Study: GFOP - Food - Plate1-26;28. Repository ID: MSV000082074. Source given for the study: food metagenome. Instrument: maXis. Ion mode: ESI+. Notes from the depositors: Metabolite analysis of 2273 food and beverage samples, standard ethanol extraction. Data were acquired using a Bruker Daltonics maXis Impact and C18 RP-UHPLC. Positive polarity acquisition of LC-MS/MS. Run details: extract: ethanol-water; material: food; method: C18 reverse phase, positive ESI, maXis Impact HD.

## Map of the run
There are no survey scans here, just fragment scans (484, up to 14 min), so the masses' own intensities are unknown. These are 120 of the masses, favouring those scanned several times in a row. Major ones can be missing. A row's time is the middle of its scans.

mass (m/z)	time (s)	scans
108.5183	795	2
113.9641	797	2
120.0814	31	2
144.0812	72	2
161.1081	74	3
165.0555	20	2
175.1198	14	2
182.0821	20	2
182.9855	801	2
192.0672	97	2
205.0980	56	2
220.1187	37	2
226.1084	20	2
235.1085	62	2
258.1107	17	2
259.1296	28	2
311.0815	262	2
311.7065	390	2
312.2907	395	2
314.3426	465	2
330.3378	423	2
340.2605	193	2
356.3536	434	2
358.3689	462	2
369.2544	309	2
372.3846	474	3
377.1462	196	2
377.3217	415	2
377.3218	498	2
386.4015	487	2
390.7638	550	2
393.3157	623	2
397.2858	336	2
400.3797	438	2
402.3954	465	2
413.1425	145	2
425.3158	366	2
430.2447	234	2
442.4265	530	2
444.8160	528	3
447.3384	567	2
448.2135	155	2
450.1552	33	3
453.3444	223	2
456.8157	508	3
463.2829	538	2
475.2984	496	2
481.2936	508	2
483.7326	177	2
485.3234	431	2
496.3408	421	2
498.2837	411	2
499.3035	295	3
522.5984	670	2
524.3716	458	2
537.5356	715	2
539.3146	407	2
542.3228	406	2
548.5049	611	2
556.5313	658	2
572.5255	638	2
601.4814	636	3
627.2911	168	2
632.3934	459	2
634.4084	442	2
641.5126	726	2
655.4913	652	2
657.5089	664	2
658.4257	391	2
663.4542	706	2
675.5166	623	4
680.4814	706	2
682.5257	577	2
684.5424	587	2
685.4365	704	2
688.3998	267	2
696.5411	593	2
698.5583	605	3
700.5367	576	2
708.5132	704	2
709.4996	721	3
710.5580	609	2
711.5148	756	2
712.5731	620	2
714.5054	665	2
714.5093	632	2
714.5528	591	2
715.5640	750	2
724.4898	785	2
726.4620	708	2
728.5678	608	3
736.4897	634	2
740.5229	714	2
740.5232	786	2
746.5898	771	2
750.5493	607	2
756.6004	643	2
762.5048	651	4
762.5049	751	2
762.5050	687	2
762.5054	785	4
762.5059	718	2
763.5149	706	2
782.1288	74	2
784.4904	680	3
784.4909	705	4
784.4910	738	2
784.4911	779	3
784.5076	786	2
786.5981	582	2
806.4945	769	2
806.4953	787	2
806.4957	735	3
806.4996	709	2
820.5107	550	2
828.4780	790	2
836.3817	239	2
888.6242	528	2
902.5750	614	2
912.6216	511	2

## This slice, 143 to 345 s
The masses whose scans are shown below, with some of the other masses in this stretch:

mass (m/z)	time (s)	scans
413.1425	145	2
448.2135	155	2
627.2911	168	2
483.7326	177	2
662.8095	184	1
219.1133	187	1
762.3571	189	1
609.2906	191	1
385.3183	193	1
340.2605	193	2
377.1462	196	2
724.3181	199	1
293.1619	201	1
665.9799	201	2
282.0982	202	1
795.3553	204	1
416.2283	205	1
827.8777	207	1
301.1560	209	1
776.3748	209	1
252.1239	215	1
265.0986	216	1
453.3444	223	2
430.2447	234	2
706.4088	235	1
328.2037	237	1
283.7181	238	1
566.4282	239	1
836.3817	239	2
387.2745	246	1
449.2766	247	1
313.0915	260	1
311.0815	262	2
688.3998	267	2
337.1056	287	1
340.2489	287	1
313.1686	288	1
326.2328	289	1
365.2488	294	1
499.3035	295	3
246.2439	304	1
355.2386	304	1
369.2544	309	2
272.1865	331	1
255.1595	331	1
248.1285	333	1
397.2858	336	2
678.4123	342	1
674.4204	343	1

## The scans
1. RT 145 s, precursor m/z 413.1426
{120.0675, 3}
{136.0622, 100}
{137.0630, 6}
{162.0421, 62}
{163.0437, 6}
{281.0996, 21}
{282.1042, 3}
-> Neutral formula C15H20N6O8 ([M+H]+); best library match N6-Threonylcarbamoyladenosine, SMILES c1(NC(=O)NC(C(=O)O)C(C)O)ncnc2c1ncn2C1OC(CO)C(O)C1O. Stereochemistry is not determined. Belongs to Nucleosides, nucleotides, and analogues / Purine nucleosides.
Peaks:
162.0421 = C6H4N5O+

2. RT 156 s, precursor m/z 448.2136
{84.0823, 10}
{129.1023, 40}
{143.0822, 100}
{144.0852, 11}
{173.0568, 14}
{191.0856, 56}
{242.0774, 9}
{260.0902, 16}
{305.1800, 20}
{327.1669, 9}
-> Small ions: 143.0822 C6H11N2O2+, 84.0823 C5H10N+. Formula candidates: C19H34N3O7S+ 0.13.

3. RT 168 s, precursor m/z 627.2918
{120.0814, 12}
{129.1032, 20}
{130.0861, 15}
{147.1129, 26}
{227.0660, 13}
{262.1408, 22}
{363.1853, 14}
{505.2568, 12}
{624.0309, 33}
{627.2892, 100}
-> Small ions: 147.1129 C6H15N2O2+, 129.1032 C6H13N2O+, 120.0814 C8H10N+. Often a marker: 120.0814 (phenylalanine immonium); isomers are possible.

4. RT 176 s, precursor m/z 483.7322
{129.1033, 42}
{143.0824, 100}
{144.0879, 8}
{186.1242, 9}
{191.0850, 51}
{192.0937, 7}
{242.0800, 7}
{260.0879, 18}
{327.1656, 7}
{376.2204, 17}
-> Small ions: 129.1033 C6H13N2O+.

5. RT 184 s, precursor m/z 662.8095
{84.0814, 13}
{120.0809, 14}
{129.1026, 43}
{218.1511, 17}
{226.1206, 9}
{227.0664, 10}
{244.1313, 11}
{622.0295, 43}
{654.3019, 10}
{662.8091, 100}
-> Small ions: 120.0809 C8H10N+, 84.0814 C5H10N+. Often a marker: 120.0809 (phenylalanine immonium), 84.0814 (lysine or pipecolate immonium); isomers are possible.

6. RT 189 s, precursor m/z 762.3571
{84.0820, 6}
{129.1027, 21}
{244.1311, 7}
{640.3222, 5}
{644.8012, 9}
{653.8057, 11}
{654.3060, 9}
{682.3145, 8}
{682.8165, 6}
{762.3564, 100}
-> Small ions: 84.0820 C5H10N+. Often a marker: 84.0820 (lysine or pipecolate immonium); isomers are possible.

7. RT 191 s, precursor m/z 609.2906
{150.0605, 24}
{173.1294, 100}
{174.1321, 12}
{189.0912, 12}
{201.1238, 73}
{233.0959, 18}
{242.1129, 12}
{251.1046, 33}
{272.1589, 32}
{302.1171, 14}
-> C27H41N6O10+; most likely C27H40N6O10 as [M+H]+. No structure assigned. This scan alone may not settle the call. Confidence 0.70.
Peaks:
272.1589 = C7H22N5O6+
201.1238 = C9H17N2O3+
189.0912 = C12H13O2+
173.1294 = C8H17N2O2+

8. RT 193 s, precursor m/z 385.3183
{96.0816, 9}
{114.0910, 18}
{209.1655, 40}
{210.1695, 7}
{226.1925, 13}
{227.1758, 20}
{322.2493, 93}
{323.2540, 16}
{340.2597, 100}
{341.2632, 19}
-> Neutral losses: C2H7N to 340.2597. Small ions: 96.0816 C6H10N+. Formula candidates: C20H41N4O3+ 0.49.

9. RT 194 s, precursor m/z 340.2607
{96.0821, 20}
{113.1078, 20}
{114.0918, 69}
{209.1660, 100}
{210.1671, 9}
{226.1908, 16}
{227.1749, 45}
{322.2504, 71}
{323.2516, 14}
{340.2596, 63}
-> C18H34N3O3+; most likely C18H33N3O3 as [M+H]+. No structure assigned. Confidence 0.91. Class: Lactams.
Peaks:
340.2596 = precursor
322.2504 = C18H32N3O2+ (loss of H2O)
209.1660 = C12H21N2O+
114.0918 = C6H12NO+
113.1078 = C6H13N2+
96.0821 = C6H10N+
Possible structures for C18H33N3O3 [M+H]+ (probability):
O=C1CCCCCNC(=O)CCCCCNC(=O)CCCCCN1: 52%
not listed: 48%

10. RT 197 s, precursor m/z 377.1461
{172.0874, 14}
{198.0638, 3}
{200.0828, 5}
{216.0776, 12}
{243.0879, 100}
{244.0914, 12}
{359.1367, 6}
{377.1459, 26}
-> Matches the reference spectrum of Riboflavin. Formula C17H20N4O6, ion [M+H]+, structure Cc1cc2nc3c(=O)[nH]c(=O)nc-3n(CC(O)C(O)C(O)CO)c2cc1C. Isomers are not excluded. Belongs to Organoheterocyclic compounds > Pteridines and derivatives.
Peaks:
377.1459 = precursor
359.1367 = C17H19N4O5+ (loss of H2O)
216.0776 = C11H10N3O2+
200.0828 = C11H10N3O+
172.0874 = C10H10N3+

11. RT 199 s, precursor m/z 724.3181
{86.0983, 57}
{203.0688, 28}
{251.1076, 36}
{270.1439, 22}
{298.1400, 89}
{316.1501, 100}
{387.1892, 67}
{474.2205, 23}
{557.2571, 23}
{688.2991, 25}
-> Ion formula probably C35H50NO15+.

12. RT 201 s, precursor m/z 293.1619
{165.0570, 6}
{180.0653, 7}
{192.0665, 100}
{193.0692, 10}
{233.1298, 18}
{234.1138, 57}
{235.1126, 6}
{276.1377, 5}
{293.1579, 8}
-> Ion formula probably C14H21N4O3+. Confidence 0.65.
Peaks:
234.1138 = C13H16NO3+ (loss of CH5N3)
233.1298 = C13H17N2O2+ (loss of CH4N2O)
192.0665 = C10H10NO3+

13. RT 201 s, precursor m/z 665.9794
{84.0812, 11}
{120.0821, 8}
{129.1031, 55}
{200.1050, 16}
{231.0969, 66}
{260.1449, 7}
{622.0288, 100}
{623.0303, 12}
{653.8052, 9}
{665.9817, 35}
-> Small ions: 120.0821 C8H10N+, 84.0812 C5H10N+.

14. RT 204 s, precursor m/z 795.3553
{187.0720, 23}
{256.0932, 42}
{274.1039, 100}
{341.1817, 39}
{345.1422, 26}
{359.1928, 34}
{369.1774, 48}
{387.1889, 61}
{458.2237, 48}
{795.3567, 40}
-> Unassigned.

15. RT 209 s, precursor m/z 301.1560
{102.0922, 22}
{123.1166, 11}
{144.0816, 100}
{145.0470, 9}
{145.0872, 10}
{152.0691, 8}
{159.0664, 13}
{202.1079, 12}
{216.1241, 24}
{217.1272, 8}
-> C17H21N2O3+; most likely C17H20N2O3 as [M+H]+. No structure assigned. Confidence 0.78.
Peaks:
144.0816 = C10H10N+
123.1166 = C9H15+
102.0922 = C5H12NO+

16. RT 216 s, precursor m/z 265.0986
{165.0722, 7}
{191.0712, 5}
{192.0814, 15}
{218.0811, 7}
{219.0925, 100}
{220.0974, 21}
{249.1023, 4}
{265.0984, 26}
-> C16H13N2O2+; most likely C16H12N2O2 as [M+H]+. No structure assigned. Confidence 0.86.
Peaks:
265.0984 = precursor
219.0925 = C15H11N2+ (loss of CH2O2)
192.0814 = C14H10N+ (loss of C2H3NO2)

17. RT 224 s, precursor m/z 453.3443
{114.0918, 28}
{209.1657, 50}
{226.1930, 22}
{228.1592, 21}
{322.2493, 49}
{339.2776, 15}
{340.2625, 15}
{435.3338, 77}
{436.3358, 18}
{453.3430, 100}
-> The ion is C24H45N4O4+. Confidence 0.98.
Peaks:
453.3430 = precursor
435.3338 = C24H43N4O3+ (loss of H2O)
340.2625 = C18H34N3O3+
339.2776 = C18H35N4O2+
322.2493 = C18H32N3O2+
226.1930 = C12H24N3O+
209.1657 = C12H21N2O+
114.0918 = C6H12NO+

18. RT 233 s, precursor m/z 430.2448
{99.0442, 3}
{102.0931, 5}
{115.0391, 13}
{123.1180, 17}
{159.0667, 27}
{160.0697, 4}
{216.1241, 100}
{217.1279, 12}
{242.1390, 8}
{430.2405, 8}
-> Likely COC(=O)CCC(=O)OCCN1C(C)(C)CC(OC(=O)CCC(=O)OC)CC1(C)C (C21H35NO8, [M+H]+). Confidence 0.78. Class: Carboxylic acids and derivatives.
Peaks:
242.1390 = C12H20NO4+
216.1241 = C10H18NO4+
159.0667 = C7H11O4+ from *CCOC(=O)CCC(=O)OC
123.1180 = C9H15+
115.0391 = C5H7O3+ from *C(=O)CCC(=O)OC
Possible structures for C21H35NO8 [M+H]+ (probability):
COC(=O)CCC(=O)OCCN1C(C)(C)CC(OC(=O)CCC(=O)OC)CC1(C)C: 78%
not listed: 22%

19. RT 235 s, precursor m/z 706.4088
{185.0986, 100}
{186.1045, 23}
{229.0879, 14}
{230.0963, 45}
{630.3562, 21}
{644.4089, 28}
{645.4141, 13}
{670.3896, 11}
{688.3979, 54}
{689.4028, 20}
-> Neutral losses: H2O to 688.3979, 2 H2O to 670.3896.

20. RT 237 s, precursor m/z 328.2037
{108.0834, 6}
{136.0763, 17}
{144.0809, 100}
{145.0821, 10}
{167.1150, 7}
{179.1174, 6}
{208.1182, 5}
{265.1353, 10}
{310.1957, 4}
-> Small ions: 144.0809 C10H10N+. Formula candidates: C17H31NO3P+ 0.11.

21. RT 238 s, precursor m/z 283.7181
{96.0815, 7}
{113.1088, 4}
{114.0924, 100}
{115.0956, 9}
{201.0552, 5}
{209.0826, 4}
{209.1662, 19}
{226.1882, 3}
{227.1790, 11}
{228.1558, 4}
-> No annotation.

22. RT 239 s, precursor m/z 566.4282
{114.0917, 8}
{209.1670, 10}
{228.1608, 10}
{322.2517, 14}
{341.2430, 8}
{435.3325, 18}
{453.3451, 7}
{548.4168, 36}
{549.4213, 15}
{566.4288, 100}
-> C30H56N5O5+; most likely C30H55N5O5 as [M+H]+. No structure assigned. Confidence 0.85.
Peaks:
566.4288 = precursor
548.4168 = C30H54N5O4+ (loss of H2O)
453.3451 = C24H45N4O4+
341.2430 = C16H31N5O3+•
322.2517 = C18H32N3O2+
228.1608 = C12H22NO3+
209.1670 = C12H21N2O+
114.0917 = C6H12NO+
Possible structures for C30H55N5O5 [M+H]+ (probability):
O=C1CCCCCNC(=O)CCCCCNC(=O)CCCCCNC(=O)CCCCCNC(=O)CCCCCN1: 45%
not listed: 55%

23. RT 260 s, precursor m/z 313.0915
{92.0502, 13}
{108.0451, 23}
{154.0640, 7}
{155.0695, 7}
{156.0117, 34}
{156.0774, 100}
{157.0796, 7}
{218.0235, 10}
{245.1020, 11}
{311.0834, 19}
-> C12H18NaO8+; most likely C12H18O8 as [M+Na]+. No structure assigned. This scan alone may not settle the call. Confidence 0.70.
Peaks:
155.0695 = C6H12NaO3+
Possible structures for C12H18O8 [M+Na]+ (probability):
2-(3-acetyloxypropanoyloxy)ethyl 3-acetyloxypropanoate, CC(=O)OCCC(=O)OCCOC(=O)CCOC(C)=O: 10%
COC(=O)CCC(=O)OCCOC(=O)CCC(=O)OC: 8%
not listed: 82%

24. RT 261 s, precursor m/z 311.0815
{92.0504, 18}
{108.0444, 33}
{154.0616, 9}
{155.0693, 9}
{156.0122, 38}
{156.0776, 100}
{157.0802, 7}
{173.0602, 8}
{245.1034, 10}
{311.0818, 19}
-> Likely Sulfadimethoxine, COc1cc(NS(=O)(=O)c2ccc(N)cc2)nc(OC)n1 (C12H14N4O4S, [M+H]+). Confidence 0.79. Class: Benzene and substituted derivatives.
Peaks:
311.0818 = precursor
245.1034 = C12H13N4O2+ (loss of H2O2S)
156.0776 = C6H10N3O2+ from *Nc1cc(OC)nc(OC)n1
156.0122 = C6H6NO2S+ from *S(=O)(=O)c1ccc(N)cc1
154.0616 = C6H8N3O2+ from *Nc1cc(OC)nc(OC)n1
108.0444 = C6H6NO+
92.0504 = C6H6N+ from *c1ccc(N)cc1
Possible structures for C12H14N4O4S [M+H]+ (probability):
Sulfadimethoxine, COc1cc(NS(=O)(=O)c2ccc(N)cc2)nc(OC)n1: 79%
sulphamoprine, COc1cc(OC)nc(NS(=O)(=O)c2ccc(N)cc2)n1: 9%
Sulfadoxine, COc1ncnc(NS(=O)(=O)c2ccc(N)cc2)c1OC: 5%
not listed: 7%

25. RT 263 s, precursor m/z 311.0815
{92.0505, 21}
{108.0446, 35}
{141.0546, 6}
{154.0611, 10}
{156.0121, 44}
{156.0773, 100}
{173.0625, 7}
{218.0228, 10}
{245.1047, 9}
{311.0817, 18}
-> [M+H]+ of Sulfadimethoxine (C12H14N4O4S); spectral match. COc1cc(NS(=O)(=O)c2ccc(N)cc2)nc(OC)n1 The isomer Sulfadoxine (COc1ncnc(NS(=O)(=O)c2ccc(N)cc2)c1OC) fits about as well. (Benzenoids > Benzene and substituted derivatives).
Peaks:
311.0817 = precursor
245.1047 = C12H13N4O2+ (loss of H2O2S)
218.0228 = C6H8N3O4S+ (loss of C6H7N)
156.0773 = C6H10N3O2+
156.0121 = C6H6NO2S+
154.0611 = C6H8N3O2+
141.0546 = C7H9O3+
108.0446 = C6H6NO+
92.0505 = C6H6N+

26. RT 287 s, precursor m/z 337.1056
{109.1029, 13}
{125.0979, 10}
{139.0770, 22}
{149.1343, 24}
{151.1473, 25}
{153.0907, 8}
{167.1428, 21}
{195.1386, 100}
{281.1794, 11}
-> Ion formula probably C18H18NaO5+. This ion alone may not settle the call. Some main peaks are unassigned, so the spectrum may be mixed.

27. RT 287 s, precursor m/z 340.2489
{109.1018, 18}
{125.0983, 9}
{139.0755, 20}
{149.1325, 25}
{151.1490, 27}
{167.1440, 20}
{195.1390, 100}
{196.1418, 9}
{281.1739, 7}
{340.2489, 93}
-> Ion formula probably C19H34NO4+. Confidence 0.59.
Peaks:
340.2489 = precursor
195.1390 = C12H19O2+
167.1440 = C11H19O+
151.1490 = C11H19+
149.1325 = C11H17+
139.0755 = C8H11O2+
109.1018 = C8H13+

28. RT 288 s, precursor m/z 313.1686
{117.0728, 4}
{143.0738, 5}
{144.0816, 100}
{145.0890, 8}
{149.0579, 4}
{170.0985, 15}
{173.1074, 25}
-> Formula candidates: C15H26N2O3P+ 0.66. The first would be C15H25N2O3P as [M+H]+. If C15H26N2O3P+: assigned ions: 173.1074 C11H13N2+, 170.0985 C12H12N+, 144.0816 C10H10N+.

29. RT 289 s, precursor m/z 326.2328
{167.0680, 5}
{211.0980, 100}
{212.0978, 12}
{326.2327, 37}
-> Ion formula probably C18H32NO4+. Confidence 0.63.
Peaks:
326.2327 = precursor
211.0980 = C11H15O4+

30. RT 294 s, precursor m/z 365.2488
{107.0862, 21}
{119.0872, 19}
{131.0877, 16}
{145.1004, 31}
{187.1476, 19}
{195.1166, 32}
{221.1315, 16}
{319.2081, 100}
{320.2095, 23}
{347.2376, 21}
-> Neutral losses: H2O to 347.2376, C2H6O to 319.2081. Small ions: 119.0872 C9H11+, 107.0862 C8H11+.

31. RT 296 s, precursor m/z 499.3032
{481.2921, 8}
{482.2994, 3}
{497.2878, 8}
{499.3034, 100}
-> Ion formula probably C28H44NaO6+.

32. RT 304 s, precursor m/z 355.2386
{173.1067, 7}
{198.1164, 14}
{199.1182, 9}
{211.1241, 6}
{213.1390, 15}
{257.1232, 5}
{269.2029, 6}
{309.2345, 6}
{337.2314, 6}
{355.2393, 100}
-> C22H31N2O2+; most likely C22H30N2O2 as [M+H]+. No structure assigned. Confidence 0.86.
Peaks:
355.2393 = precursor
337.2314 = C22H29N2O+ (loss of H2O)
309.2345 = C21H29N2+ (loss of CH2O2)
269.2029 = C18H25N2+ (loss of C4H6O2)
213.1390 = C14H17N2+
211.1241 = C14H15N2+
198.1164 = C13H14N2+•
Possible structures for C22H30N2O2 [M+H]+ (probability):
C=CCOC(C=O)C(Cc1cc(C)cc(-n2c(C)ccc2C)n1)C(C)C: 11%
not listed: 89%

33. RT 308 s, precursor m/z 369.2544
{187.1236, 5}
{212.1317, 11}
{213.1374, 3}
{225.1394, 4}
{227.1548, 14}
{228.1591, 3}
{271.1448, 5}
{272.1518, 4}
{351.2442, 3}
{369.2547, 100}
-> C23H33N2O2+; most likely C23H32N2O2 as [M+H]+. No structure assigned. Confidence 0.83.
Peaks:
369.2547 = precursor
351.2442 = C23H31N2O+ (loss of H2O)
272.1518 = C16H20N2O2+•
271.1448 = C16H19N2O2+ (loss of C7H14)
227.1548 = C15H19N2+
225.1394 = C15H17N2+
212.1317 = C14H16N2+•
187.1236 = C12H15N2+

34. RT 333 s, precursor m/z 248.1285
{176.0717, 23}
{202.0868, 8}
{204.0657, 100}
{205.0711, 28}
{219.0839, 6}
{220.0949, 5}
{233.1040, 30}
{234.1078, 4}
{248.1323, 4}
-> C14H18NO3+; most likely C14H17NO3 as [M+H]+. No structure assigned. Confidence 0.97.
Peaks:
248.1323 = precursor
204.0657 = C11H10NO3+ (loss of C3H8)
202.0868 = C12H12NO2+ (loss of C2H6O)
176.0717 = C10H10NO2+ (loss of C4H8O)

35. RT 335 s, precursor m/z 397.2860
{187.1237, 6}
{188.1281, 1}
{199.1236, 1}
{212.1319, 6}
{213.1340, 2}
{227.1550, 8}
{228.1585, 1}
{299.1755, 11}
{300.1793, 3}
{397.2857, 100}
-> Ion formula probably C25H37N2O2+. Confidence 0.76.
Peaks:
397.2857 = precursor
299.1755 = C18H23N2O2+ (loss of C7H14)
227.1550 = C15H19N2+
212.1319 = C14H16N2+•
199.1236 = C13H15N2+
187.1237 = C12H15N2+

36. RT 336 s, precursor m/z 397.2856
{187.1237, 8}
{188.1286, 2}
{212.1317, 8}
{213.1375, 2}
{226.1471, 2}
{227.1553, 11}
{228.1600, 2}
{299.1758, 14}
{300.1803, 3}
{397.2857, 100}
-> Ion formula probably C25H37N2O2+. Confidence 0.76.
Peaks:
397.2857 = precursor
299.1758 = C18H23N2O2+ (loss of C7H14)
227.1553 = C15H19N2+
226.1471 = C15H18N2+•
212.1317 = C14H16N2+•
187.1237 = C12H15N2+

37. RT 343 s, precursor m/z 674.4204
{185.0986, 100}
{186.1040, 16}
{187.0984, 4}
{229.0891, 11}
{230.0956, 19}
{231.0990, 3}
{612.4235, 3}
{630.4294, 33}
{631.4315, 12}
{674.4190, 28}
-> Neutral losses: CO2 to 630.4294. Formula candidates: C38H61NO7P+ 0.64. The first would be C38H60NO7P as [M+H]+. If C38H61NO7P+: assigned ions: 630.4294 C37H61NO5P+, 230.0956 C10H17NO3P+, 187.0984 C9H15O4+.

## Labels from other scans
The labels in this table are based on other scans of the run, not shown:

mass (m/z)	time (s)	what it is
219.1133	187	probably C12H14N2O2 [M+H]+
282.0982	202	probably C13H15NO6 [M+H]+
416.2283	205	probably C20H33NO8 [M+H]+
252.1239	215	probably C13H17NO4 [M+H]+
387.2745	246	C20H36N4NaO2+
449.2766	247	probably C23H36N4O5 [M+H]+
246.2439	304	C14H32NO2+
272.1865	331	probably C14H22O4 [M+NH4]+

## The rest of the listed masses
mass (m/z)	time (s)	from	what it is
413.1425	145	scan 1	putatively N6-Threonylcarbamoyladenosine, C15H20N6O8 [M+H]+
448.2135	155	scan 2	no label
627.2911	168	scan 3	no label
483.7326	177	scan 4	no label
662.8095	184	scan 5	no label
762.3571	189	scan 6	no label
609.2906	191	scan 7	probably C27H40N6O10 [M+H]+
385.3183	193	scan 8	no label
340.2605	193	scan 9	probably C18H33N3O3 [M+H]+
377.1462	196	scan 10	putatively Riboflavin, C17H20N4O6 [M+H]+
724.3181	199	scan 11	tentatively C35H50NO15+
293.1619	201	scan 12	tentatively C14H21N4O3+
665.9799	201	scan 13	no label
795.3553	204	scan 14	no label
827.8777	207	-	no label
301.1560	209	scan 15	probably C17H20N2O3 [M+H]+
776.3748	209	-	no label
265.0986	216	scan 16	probably C16H12N2O2 [M+H]+
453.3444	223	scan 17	C24H45N4O4+
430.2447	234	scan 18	likely COC(=O)CCC(=O)OCCN1C(C)(C)CC(OC(=O)CCC(=O)OC)CC1(C)C, C21H35NO8 [M+H]+, usually a lab contaminant
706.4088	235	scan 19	no label
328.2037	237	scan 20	no label
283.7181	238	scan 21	no label
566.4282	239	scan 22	probably C30H55N5O5 [M+H]+
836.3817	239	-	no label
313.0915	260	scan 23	probably C12H18O8 [M+Na]+
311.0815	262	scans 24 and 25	likely Sulfadimethoxine, C12H14N4O4S [M+H]+, often an added standard
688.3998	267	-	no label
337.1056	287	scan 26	tentatively C18H18NaO5+ (the spectrum may be mixed)
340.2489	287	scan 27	tentatively C19H34NO4+
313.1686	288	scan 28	no label
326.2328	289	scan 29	tentatively C18H32NO4+
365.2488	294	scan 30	no label
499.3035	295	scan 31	tentatively C28H44NaO6+
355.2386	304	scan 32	probably C22H30N2O2 [M+H]+
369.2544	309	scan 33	probably C23H32N2O2 [M+H]+
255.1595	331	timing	probably [M+H]+ of the molecule that gives 272.1865 (C14H22O4)
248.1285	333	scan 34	probably C14H17NO3 [M+H]+
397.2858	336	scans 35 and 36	tentatively C25H37N2O2+
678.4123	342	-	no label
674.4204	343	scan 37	no label

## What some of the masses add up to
- At 331 s, 2 masses probably come from one molecule, C14H22O4: 272.1865 [M+NH4]+ and 255.1595 [M+H]+.